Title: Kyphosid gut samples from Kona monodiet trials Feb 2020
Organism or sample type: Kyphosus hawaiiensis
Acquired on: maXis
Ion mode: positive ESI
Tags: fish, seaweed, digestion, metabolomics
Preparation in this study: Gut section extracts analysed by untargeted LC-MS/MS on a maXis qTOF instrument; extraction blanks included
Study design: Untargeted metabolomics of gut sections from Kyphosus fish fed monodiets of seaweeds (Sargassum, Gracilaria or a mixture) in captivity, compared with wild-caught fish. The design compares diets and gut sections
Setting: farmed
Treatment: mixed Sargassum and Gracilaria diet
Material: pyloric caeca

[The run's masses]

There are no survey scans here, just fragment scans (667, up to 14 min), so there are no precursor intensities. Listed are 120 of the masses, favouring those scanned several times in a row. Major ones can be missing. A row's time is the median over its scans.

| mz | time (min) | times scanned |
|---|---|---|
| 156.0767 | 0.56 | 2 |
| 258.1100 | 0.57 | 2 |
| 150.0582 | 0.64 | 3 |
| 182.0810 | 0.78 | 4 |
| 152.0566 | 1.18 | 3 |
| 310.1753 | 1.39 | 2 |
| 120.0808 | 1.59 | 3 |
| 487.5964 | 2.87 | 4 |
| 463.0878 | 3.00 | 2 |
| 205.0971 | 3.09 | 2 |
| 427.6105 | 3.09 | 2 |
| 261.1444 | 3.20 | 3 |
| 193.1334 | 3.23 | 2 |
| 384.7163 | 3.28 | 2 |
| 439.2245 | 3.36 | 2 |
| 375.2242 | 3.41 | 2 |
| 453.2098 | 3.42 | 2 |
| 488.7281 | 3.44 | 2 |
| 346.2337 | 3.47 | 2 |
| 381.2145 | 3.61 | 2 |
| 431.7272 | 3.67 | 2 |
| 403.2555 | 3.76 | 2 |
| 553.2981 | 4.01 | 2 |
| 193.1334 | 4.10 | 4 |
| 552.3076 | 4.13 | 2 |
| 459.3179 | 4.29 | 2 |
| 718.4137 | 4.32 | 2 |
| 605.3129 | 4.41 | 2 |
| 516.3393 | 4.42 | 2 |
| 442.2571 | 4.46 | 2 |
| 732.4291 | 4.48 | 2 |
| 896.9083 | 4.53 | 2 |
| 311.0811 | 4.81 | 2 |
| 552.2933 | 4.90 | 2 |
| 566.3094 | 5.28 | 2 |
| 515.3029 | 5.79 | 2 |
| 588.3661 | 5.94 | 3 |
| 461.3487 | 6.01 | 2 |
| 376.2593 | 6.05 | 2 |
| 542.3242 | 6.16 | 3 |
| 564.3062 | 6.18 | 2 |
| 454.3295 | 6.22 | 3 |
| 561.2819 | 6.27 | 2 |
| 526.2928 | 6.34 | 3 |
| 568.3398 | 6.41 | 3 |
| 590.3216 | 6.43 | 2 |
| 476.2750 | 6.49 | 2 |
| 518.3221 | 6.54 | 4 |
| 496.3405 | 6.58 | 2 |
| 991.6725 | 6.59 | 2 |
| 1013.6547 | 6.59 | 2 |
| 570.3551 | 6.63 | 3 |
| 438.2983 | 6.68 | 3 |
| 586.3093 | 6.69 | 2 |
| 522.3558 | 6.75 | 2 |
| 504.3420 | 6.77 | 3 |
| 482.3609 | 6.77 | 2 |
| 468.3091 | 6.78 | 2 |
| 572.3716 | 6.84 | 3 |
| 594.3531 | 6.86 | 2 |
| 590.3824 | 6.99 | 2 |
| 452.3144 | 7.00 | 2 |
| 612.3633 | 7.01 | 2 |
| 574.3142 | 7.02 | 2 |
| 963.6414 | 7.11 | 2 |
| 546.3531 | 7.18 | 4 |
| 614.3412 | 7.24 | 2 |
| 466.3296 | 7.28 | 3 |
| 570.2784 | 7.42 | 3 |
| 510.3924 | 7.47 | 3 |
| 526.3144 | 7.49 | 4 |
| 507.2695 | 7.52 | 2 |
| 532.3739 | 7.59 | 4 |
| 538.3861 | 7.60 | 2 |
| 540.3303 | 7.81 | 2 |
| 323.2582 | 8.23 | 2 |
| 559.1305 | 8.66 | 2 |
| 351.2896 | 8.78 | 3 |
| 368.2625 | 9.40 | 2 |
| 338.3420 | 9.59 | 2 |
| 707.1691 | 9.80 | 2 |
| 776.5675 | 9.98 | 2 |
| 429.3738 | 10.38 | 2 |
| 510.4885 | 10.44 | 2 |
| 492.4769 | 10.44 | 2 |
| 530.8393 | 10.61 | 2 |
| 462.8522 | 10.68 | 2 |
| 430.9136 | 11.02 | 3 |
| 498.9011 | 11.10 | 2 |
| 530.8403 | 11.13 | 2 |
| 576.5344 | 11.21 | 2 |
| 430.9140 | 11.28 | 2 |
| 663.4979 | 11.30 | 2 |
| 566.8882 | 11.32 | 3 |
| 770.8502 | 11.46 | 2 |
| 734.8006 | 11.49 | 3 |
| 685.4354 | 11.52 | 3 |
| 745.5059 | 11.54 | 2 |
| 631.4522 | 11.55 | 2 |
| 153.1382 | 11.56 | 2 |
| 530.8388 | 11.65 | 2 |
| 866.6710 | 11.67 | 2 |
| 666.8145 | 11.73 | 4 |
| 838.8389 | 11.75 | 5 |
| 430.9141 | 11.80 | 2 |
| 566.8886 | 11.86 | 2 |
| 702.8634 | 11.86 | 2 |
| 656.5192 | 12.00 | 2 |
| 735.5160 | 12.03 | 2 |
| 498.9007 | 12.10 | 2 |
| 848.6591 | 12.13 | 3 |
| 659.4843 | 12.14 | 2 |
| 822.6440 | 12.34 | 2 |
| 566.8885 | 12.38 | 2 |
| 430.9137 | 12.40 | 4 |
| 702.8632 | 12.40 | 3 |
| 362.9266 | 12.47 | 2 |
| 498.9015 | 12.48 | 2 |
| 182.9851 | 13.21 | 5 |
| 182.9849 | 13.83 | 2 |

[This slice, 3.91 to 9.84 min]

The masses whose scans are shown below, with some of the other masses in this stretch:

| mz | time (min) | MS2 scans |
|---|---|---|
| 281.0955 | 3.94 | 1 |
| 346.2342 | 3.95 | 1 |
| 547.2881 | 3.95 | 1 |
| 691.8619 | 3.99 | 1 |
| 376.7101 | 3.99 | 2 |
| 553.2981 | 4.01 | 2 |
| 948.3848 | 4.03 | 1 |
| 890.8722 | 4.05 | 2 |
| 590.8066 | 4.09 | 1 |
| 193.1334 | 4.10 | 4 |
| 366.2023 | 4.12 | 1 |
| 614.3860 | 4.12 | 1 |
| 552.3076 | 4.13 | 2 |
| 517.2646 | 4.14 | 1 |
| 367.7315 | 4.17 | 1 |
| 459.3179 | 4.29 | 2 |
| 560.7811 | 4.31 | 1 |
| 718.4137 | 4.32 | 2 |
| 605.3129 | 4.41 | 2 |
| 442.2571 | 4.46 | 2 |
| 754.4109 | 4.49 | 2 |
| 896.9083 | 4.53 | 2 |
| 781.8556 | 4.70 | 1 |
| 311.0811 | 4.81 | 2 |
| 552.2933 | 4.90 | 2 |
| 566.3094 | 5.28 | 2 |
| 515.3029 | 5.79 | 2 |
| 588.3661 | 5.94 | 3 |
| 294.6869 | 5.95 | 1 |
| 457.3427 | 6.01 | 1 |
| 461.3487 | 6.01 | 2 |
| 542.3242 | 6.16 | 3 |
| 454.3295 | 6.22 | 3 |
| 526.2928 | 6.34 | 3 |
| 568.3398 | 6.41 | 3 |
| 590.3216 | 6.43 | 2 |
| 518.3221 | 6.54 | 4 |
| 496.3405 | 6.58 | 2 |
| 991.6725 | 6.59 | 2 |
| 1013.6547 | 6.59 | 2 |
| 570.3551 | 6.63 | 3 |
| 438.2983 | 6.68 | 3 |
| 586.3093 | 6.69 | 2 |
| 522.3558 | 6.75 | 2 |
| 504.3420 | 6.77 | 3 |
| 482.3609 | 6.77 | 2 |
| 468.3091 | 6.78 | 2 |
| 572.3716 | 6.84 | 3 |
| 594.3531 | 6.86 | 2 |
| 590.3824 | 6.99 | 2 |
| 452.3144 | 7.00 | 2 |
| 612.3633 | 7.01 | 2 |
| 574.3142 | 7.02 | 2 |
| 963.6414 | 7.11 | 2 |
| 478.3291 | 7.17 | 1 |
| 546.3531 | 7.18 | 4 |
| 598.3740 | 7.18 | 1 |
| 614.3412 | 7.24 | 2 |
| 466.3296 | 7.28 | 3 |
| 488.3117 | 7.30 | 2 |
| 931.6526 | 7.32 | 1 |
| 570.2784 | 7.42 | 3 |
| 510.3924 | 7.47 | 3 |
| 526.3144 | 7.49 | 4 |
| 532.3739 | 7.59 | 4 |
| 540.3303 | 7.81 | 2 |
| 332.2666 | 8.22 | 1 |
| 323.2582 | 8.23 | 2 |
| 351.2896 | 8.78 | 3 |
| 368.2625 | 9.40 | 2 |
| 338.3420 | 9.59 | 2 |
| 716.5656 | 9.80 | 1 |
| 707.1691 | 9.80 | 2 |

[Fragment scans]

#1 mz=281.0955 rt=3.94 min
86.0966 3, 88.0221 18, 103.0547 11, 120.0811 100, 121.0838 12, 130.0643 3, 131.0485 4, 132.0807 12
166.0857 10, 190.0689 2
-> [M+H]+ of C13H16N2O3S; probably 3-phenyl-2-(1,3-thiazolidine-4-carbonylamino)propanoic acid, O=C(O)C(Cc1ccccc1)NC(=O)C1CSCN1 or a near isomer. Confidence 0.72.
Annotated peaks:
- m/z 166.0857 C9H12NO2+ (loss of C4H5NOS)
- m/z 132.0807 C9H10N+ (loss of C4H7NO3S)
- m/z 120.0811 C8H10N+ (loss of C5H7NO3S)
- m/z 103.0547 C8H7+ (loss of C5H10N2O3S)
- m/z 88.0221 C3H6NS+ (loss of C10H11NO3)

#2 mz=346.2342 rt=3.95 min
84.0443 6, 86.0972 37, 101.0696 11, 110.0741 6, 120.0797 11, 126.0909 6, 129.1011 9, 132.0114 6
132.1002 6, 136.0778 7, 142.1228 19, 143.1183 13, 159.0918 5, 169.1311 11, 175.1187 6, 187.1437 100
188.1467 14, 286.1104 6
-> Likely formula C16H31N3O5 ([M+H]+, ion C16H32N3O5+). This scan alone may not settle the call. Confidence 0.93.
Annotated peaks:
- m/z 187.1437 C9H19N2O2+ (loss of C7H13NO3)
- m/z 159.0918 C10H11N2+
- m/z 143.1183 C7H15N2O+
- m/z 142.1228 C8H16NO+
- m/z 126.0909 C7H12NO+
- m/z 86.0972 C5H12N+
- m/z 84.0443 C4H6NO+

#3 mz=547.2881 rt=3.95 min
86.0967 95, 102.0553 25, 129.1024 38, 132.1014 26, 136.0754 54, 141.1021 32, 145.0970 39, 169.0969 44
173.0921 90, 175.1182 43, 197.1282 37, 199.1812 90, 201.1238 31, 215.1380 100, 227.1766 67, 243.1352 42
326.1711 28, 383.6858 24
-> Fragments with one fitting formula: 173.0921 C7H13N2O3+, 145.0970 C6H13N2O2+, 141.1021 C7H13N2O+, 136.0754 C8H10NO+, 129.1024 C6H13N2O+, 102.0553 C4H8NO2+, 86.0967 C5H12N+. No confident formula. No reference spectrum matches.

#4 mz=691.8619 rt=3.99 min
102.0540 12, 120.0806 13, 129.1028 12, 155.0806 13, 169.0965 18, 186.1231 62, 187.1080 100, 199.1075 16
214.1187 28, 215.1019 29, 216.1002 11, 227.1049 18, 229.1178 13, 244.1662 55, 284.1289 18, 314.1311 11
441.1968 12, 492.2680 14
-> Fragments with one fitting formula: 129.1028 C6H13N2O+, 120.0806 C8H10N+. No confident formula. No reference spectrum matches.

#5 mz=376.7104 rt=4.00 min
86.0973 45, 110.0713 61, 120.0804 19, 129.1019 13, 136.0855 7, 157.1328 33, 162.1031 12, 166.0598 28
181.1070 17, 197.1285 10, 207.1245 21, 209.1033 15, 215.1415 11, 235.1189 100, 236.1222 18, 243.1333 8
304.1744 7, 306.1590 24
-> Fragments with one fitting formula: 120.0804 C8H10N+, 110.0713 C5H8N3+. No confident formula. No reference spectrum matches.

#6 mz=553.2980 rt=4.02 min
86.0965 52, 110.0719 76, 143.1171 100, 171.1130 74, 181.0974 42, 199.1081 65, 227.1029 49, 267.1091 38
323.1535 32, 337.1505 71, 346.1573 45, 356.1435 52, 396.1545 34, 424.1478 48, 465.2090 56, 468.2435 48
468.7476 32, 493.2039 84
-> Fragments with one fitting formula: 171.1130 C8H15N2O2+, 86.0965 C5H12N+. No confident formula. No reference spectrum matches.

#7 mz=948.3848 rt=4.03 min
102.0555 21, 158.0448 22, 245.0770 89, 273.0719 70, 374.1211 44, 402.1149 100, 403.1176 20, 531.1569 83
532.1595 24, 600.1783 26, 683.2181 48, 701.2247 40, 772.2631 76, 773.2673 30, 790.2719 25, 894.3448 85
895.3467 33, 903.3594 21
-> Fragments with one fitting formula: 158.0448 C6H8NO4+, 102.0555 C4H8NO2+. No confident formula. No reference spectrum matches.

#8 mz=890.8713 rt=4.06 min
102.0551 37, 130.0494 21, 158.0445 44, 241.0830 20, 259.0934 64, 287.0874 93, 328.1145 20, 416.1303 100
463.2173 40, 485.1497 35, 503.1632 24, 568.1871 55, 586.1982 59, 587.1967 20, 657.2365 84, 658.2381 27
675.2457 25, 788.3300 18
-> Fragments with one fitting formula: 130.0494 C5H8NO3+, 102.0551 C4H8NO2+. No confident formula. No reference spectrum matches.

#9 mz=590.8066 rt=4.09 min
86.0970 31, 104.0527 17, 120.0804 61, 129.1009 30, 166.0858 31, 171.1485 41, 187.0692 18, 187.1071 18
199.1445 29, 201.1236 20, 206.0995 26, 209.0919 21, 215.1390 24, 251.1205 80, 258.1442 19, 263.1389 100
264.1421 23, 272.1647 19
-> Fragments with one fitting formula: 120.0804 C8H10N+, 86.0970 C5H12N+. No confident formula. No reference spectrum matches.

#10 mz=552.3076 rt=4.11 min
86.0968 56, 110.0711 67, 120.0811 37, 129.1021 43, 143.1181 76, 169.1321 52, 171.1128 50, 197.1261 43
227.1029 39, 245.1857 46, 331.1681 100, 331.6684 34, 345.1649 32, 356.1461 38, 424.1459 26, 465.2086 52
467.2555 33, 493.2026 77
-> Fragments with one fitting formula: 171.1128 C8H15N2O2+, 143.1181 C7H15N2O+, 129.1021 C6H13N2O+, 120.0811 C8H10N+, 110.0711 C5H8N3+, 86.0968 C5H12N+. No confident formula. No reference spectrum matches.

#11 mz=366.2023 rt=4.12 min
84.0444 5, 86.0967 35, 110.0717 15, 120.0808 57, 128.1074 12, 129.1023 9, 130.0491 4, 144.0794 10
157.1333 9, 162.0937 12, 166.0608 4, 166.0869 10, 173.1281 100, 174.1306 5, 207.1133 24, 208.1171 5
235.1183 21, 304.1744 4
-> Likely formula C18H27N3O5 ([M+H]+, ion C18H28N3O5+). This scan alone may not settle the call. Confidence 0.92.
Ranked candidates for C18H27N3O5 [M+H]+:
- Leu-Ser-Phe, CC(C)CC(N)C(=O)NC(CO)C(=O)NC(Cc1ccccc1)C(=O)O 19%
- Ile-Ser-Phe, CCC(C)C(N)C(=O)NC(CO)C(=O)NC(Cc1ccccc1)C(=O)O 8%
- none of these 73%
Annotated peaks:
- m/z 207.1133 C11H15N2O2+ (loss of C7H13NO3)
- m/z 173.1281 C8H17N2O2+ (loss of C10H11NO3)
- m/z 166.0869 C9H12NO2+
- m/z 157.1333 C8H17N2O+
- m/z 130.0491 C5H8NO3+
- m/z 129.1023 C6H13N2O+
- m/z 128.1074 C7H14NO+
- m/z 120.0808 C8H10N+
- m/z 110.0717 C5H8N3+
- m/z 86.0967 C5H12N+
- m/z 84.0444 C4H6NO+

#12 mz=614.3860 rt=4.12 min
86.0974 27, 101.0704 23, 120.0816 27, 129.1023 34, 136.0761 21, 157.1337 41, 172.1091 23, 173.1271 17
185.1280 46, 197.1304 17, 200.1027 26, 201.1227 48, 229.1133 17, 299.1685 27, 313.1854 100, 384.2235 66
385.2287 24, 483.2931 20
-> [M+H]+ of C28H51N7O8; a weak lead is CCC(C)C(NC(=O)C(NC(=O)C(C)NC(=O)C(C)N)C(C)C)C(=O)NC(CCC(N)=O)C(=O)NC(CC(C)C)C(=O)O or something close to it. Confidence 0.51.
Annotated peaks:
- m/z 483.2931 C22H39N6O6+ (loss of C6H13NO2)
- m/z 384.2235 C17H30N5O5+
- m/z 313.1854 C13H29O8+
- m/z 201.1227 C9H17N2O3+
- m/z 200.1027 C8H14N3O3+
- m/z 185.1280 C9H17N2O2+
- m/z 157.1337 C8H17N2O+
- m/z 136.0761 C8H10NO+
- m/z 129.1023 C6H13N2O+
- m/z 120.0816 C8H10N+
- m/z 101.0704 C4H9N2O+
- m/z 86.0974 C5H12N+

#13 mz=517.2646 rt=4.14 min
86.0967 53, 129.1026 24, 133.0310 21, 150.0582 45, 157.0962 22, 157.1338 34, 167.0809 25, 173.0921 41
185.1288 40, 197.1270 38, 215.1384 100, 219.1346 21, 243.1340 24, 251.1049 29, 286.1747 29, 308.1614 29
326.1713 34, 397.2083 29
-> Fragments with one fitting formula: 173.0921 C7H13N2O3+, 157.1338 C8H17N2O+, 129.1026 C6H13N2O+, 86.0967 C5H12N+. No confident formula. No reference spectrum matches.

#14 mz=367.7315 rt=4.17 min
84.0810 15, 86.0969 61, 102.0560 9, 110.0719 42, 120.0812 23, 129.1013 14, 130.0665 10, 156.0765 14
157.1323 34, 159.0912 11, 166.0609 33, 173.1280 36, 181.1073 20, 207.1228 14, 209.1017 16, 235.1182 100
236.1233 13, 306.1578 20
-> Fragments with one fitting formula: 159.0912 C10H11N2+, 156.0765 C6H10N3O2+, 120.0812 C8H10N+, 86.0969 C5H12N+, 84.0810 C5H10N+. No confident formula. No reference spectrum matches.

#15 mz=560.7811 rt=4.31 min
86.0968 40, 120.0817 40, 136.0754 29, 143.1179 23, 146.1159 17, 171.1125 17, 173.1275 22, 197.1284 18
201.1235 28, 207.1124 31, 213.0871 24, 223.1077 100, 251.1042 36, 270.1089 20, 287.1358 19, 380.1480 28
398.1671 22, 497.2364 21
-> Fragments with one fitting formula: 143.1179 C7H15N2O+, 86.0968 C5H12N+. No confident formula. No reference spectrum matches.

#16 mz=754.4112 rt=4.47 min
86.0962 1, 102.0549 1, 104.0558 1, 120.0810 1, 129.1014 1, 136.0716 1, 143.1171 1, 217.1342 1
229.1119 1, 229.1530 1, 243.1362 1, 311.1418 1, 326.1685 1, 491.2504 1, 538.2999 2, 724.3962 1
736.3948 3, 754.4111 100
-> Fragments with one fitting formula: 120.0810 C8H10N+, 102.0549 C4H8NO2+, 86.0962 C5H12N+. No confident formula. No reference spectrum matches.

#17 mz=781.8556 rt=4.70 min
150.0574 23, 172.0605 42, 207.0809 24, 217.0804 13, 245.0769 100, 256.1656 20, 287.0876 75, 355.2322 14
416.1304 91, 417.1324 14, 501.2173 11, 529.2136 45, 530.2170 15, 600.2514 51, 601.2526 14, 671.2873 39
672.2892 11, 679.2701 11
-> Fragments with one fitting formula: 172.0605 C7H10NO4+. No confident formula. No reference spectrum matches.

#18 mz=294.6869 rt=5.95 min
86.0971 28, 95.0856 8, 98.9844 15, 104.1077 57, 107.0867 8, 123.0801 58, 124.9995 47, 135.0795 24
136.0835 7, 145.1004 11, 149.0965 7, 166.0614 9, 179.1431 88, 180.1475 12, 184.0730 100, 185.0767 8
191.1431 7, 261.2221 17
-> Fragments with one fitting formula: 86.0971 C5H12N+. No confident formula. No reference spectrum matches.

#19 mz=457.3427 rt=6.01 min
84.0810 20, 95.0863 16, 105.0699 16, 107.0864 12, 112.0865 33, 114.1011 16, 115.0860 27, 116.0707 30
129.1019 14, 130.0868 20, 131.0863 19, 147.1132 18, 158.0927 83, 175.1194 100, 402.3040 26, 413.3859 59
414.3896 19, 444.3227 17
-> Ion formula C28H45N2O3+; adduct and structure open. This scan alone may not settle the call.

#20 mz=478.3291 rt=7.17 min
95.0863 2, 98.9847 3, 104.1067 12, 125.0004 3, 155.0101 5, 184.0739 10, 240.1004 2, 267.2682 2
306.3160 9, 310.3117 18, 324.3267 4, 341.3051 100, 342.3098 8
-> Tentative composition C24H49NO6P+. Confidence 0.85.
Ranked candidates for C24H50NO7P [M+H-H2O]+:
- CCCCCCCCCCCCCCCCCC(=O)OCC(O)COP(=O)(O)OCCNC 25%
- none of these 75%
Annotated peaks:
- m/z 341.3051 C21H41O3+ (loss of C3H8NO3P)
- m/z 310.3117 C20H40NO+ (loss of C4H9O5P)
- m/z 306.3160 C21H40N+ (loss of C3H9O6P)
- m/z 184.0739 C5H15NO4P+
- m/z 155.0101 C3H8O5P+
- m/z 104.1067 C5H14NO+

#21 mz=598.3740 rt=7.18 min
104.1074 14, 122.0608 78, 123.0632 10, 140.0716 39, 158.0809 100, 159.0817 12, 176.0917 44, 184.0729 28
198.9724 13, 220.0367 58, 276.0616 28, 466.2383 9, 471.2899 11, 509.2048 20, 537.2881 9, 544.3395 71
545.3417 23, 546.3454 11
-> Fragments with one fitting formula: 158.0809 C7H12NO3+, 104.1074 C5H14NO+. No confident formula. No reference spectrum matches.

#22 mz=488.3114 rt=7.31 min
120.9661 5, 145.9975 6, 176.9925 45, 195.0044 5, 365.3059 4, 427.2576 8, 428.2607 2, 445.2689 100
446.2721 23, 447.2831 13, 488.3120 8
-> Likely the lipid LPE O-18:1 (C23H48NO6P, [M+Na]+). Confidence 0.72.
Annotated peaks:
- m/z 488.3120 C23H48NNaO6P+ (precursor)
- m/z 447.2831 C21H45NaO6P+ (loss of C2H3N)
- m/z 445.2689 C21H43NaO6P+ (loss of C2H5N)
- m/z 427.2576 C21H41NaO5P+ (loss of C2H7NO)
- m/z 176.9925 C3H7NaO5P+
- m/z 145.9975 C2H6NNaO3P+

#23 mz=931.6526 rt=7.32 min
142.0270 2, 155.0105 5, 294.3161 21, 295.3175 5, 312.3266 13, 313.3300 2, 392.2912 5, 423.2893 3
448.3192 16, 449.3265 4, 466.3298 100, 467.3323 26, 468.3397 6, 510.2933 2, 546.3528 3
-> Appears at about the same time as scan 22, and together they fit one molecule, C23H48NO6P, as [M+Na]+ there and [2M+H]+ here. That would make the ion C46H97N2O12P2+.
Annotated peaks:
- m/z 466.3298 C23H49NO6P+
- m/z 449.3265 C27H45O5+
- m/z 448.3192 C23H47NO5P+
- m/z 392.2912 C20H43NO4P+
- m/z 312.3266 C20H42NO+
- m/z 294.3161 C20H40N+
- m/z 155.0105 C3H8O5P+

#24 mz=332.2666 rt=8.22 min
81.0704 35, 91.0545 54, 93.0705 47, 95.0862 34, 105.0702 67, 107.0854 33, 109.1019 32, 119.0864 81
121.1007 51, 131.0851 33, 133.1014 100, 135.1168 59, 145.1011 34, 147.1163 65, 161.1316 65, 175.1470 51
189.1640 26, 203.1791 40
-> Ion formula C22H35O2+; adduct and structure open. The selected precursor is its M+1 isotope peak. Confidence 0.95.

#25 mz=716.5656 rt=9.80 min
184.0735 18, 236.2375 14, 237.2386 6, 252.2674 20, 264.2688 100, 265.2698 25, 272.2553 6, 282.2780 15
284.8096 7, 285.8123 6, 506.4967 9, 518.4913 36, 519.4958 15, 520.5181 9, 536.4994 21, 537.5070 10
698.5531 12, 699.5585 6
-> Ion formula C40H78NO9+; adduct and structure open. This scan alone may not settle the call.

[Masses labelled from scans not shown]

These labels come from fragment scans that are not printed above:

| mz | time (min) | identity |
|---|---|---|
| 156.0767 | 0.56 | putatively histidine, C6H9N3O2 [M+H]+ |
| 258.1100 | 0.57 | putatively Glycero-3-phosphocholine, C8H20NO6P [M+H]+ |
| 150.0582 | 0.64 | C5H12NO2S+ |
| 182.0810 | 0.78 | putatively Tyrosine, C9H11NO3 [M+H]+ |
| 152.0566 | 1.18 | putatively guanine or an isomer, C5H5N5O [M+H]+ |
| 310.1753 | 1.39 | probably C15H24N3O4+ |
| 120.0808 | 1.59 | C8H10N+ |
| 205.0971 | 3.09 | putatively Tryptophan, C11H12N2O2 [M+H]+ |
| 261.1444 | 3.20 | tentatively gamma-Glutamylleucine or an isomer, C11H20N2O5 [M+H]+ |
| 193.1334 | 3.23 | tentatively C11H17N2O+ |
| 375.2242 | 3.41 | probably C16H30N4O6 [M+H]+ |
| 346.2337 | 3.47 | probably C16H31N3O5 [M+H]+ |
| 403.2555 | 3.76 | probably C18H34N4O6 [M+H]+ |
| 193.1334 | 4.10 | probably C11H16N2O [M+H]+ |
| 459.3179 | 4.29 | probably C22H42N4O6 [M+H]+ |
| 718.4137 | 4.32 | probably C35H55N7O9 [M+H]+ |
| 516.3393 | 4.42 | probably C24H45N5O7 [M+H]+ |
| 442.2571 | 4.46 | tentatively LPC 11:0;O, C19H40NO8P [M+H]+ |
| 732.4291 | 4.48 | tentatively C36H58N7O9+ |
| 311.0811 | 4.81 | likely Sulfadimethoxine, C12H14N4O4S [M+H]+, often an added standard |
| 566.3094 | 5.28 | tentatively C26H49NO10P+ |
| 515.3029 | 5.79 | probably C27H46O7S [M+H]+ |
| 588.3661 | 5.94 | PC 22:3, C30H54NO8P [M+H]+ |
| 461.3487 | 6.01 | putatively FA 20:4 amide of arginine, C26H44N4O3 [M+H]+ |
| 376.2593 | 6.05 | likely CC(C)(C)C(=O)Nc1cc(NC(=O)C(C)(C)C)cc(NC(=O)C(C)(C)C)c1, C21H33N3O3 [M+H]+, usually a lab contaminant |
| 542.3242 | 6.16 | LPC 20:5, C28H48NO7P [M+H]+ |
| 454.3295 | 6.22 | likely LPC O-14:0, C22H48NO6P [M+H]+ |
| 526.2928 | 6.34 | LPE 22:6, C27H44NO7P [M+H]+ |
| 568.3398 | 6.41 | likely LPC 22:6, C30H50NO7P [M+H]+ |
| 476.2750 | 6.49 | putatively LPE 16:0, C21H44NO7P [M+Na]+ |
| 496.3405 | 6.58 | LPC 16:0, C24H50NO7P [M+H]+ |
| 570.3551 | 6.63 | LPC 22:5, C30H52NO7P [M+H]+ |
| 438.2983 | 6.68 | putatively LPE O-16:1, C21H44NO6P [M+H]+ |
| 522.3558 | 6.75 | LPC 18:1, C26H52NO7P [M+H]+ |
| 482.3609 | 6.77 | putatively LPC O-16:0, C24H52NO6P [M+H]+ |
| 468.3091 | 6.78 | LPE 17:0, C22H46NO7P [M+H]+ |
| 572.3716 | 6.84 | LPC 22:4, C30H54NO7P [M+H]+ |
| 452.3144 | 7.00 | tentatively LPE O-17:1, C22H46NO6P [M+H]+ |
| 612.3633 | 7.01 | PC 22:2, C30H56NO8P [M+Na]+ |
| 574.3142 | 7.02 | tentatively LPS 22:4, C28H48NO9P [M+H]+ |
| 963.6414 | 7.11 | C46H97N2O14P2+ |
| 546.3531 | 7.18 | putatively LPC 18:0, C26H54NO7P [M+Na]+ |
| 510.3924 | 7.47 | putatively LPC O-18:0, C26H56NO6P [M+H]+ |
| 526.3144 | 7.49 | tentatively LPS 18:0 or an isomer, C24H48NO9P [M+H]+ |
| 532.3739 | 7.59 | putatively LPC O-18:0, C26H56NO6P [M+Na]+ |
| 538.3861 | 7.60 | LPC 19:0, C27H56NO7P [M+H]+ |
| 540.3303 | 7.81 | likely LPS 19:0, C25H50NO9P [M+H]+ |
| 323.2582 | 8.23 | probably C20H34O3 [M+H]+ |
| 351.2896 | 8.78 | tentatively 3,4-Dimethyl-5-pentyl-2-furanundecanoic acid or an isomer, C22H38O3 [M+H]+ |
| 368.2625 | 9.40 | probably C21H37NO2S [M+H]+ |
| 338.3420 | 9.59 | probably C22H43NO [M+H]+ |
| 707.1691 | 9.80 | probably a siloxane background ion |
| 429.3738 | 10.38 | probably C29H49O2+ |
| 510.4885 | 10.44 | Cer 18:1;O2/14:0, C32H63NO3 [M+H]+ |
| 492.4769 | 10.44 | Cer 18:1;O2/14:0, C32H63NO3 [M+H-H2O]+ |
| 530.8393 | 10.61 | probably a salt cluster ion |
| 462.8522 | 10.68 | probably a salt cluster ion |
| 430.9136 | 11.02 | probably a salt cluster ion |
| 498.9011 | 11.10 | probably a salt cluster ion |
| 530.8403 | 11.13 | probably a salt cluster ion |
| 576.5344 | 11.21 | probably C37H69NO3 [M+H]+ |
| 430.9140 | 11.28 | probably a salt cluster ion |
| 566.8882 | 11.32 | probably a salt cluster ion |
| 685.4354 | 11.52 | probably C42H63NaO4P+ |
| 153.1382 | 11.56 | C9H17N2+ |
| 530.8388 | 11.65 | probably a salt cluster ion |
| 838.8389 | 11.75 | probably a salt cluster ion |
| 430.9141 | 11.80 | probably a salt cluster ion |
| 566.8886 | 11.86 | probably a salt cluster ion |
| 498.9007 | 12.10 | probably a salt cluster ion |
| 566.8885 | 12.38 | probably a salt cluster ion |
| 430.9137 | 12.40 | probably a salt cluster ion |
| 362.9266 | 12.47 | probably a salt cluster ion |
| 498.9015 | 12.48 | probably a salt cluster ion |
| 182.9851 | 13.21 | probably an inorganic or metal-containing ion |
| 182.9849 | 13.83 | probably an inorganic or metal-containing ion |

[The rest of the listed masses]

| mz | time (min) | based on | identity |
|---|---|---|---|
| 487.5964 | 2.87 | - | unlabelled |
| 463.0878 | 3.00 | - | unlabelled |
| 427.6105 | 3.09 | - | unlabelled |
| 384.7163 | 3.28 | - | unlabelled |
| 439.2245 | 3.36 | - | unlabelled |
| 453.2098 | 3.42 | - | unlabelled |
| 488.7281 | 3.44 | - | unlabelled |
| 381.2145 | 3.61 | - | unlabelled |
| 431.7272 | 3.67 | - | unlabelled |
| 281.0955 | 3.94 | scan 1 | likely 3-phenyl-2-(1,3-thiazolidine-4-carbonylamino)propanoic acid or an isomer, C13H16N2O3S [M+H]+ |
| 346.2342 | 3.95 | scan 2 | probably C16H31N3O5 [M+H]+ |
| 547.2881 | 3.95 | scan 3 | unlabelled |
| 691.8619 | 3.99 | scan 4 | unlabelled |
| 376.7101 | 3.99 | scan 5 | unlabelled |
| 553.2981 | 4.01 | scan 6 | unlabelled |
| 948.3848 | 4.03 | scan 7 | unlabelled |
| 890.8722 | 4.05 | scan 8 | unlabelled |
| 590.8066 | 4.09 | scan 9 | unlabelled |
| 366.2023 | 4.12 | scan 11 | probably C18H27N3O5 [M+H]+ |
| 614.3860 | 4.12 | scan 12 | tentatively CCC(C)C(NC(=O)C(NC(=O)C(C)NC(=O)C(C)N)C(C)C)C(=O)NC(CCC(N)=O)C(=O)NC(CC(C)C)C(=O)O or an isomer, C28H51N7O8 [M+H]+ |
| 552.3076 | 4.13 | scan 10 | unlabelled |
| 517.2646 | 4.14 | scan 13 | unlabelled |
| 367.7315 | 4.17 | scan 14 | unlabelled |
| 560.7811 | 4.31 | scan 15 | unlabelled |
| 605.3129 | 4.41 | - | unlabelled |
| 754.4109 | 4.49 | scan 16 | unlabelled |
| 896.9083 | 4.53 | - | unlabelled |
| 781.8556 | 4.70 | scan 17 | unlabelled |
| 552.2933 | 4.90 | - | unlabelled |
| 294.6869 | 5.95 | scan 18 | unlabelled |
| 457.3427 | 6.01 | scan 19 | probably C28H45N2O3+ |
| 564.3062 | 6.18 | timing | probably [M+Na]+ of the molecule that gives 542.3242 (LPC 20:5) |
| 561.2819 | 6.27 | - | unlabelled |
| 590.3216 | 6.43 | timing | probably [M+Na]+ of the molecule that gives 568.3398 (likely LPC 22:6) |
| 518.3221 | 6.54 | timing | probably [M+Na]+ of the molecule that gives 496.3405 (LPC 16:0) |
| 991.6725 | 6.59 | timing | probably [2M+H]+ of the molecule that gives 496.3405 (LPC 16:0) |
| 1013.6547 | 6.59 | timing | probably [2M+Na]+ of the molecule that gives 496.3405 (LPC 16:0) |
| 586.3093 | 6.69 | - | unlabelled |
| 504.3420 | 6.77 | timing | probably [M+Na]+ of the molecule that gives 482.3609 (putatively LPC O-16:0) |
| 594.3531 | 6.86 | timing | probably [M+Na]+ of the molecule that gives 572.3716 (LPC 22:4) |
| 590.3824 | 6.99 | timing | probably [M+H]+ of the molecule that gives 612.3633 (PC 22:2) |
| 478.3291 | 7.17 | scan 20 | tentatively C24H49NO6P+ |
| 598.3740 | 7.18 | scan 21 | unlabelled |
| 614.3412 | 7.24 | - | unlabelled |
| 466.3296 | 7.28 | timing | probably [M+H]+ of the molecule that gives 488.3117 (likely LPE O-18:1) |
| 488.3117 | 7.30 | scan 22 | likely LPE O-18:1, C23H48NO6P [M+Na]+ |
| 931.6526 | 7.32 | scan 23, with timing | probably [2M+H]+ of the molecule that gives 488.3117 (likely LPE O-18:1) |
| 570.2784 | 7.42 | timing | probably [M+2Na-H]+ of the molecule that gives 526.3144 (tentatively LPS 18:0 or an isomer) |
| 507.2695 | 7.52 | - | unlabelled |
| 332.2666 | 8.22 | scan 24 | perhaps an isotope peak of C22H35O2+ |
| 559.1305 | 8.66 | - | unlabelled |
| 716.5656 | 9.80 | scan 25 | probably C40H78NO9+ |
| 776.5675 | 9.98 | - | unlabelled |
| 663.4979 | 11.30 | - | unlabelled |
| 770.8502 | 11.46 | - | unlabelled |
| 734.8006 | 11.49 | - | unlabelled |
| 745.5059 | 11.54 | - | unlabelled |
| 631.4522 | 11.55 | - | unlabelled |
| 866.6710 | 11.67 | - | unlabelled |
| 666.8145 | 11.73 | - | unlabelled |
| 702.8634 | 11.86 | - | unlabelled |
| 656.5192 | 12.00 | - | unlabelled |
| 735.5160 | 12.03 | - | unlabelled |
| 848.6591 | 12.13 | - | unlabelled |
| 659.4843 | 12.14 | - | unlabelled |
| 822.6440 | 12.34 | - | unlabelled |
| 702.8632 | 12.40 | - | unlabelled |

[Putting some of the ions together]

- At 6.16 min, 2 masses probably come from one molecule, LPC 20:5 (C28H48NO7P): 542.3242 [M+H]+ and 564.3062 [M+Na]+.
- At 6.41 min, 2 masses probably come from one molecule, likely LPC 22:6 (C30H50NO7P): 568.3398 [M+H]+ and 590.3216 [M+Na]+.
- At 6.58 min, 4 masses probably come from one molecule, LPC 16:0 (C24H50NO7P): 496.3405 [M+H]+, 518.3221 [M+Na]+, 991.6725 [2M+H]+ and 1013.6547 [2M+Na]+.
- At 6.77 min, 2 masses probably come from one molecule, putatively LPC O-16:0 (C24H52NO6P): 482.3609 [M+H]+ and 504.3420 [M+Na]+.
- At 6.84 min, 2 masses probably come from one molecule, LPC 22:4 (C30H54NO7P): 572.3716 [M+H]+ and 594.3531 [M+Na]+.
- At 7.01 min, 2 masses probably come from one molecule, PC 22:2 (C30H56NO8P): 612.3633 [M+Na]+ and 590.3824 [M+H]+.
- At 7.30 min, 3 masses probably come from one molecule, likely LPE O-18:1 (C23H48NO6P): 488.3117 [M+Na]+, 466.3296 [M+H]+ and 931.6526 [2M+H]+.
- At 7.49 min, 2 masses probably come from one molecule, tentatively LPS 18:0 or an isomer (C24H48NO9P): 526.3144 [M+H]+ and 570.2784 [M+2Na-H]+.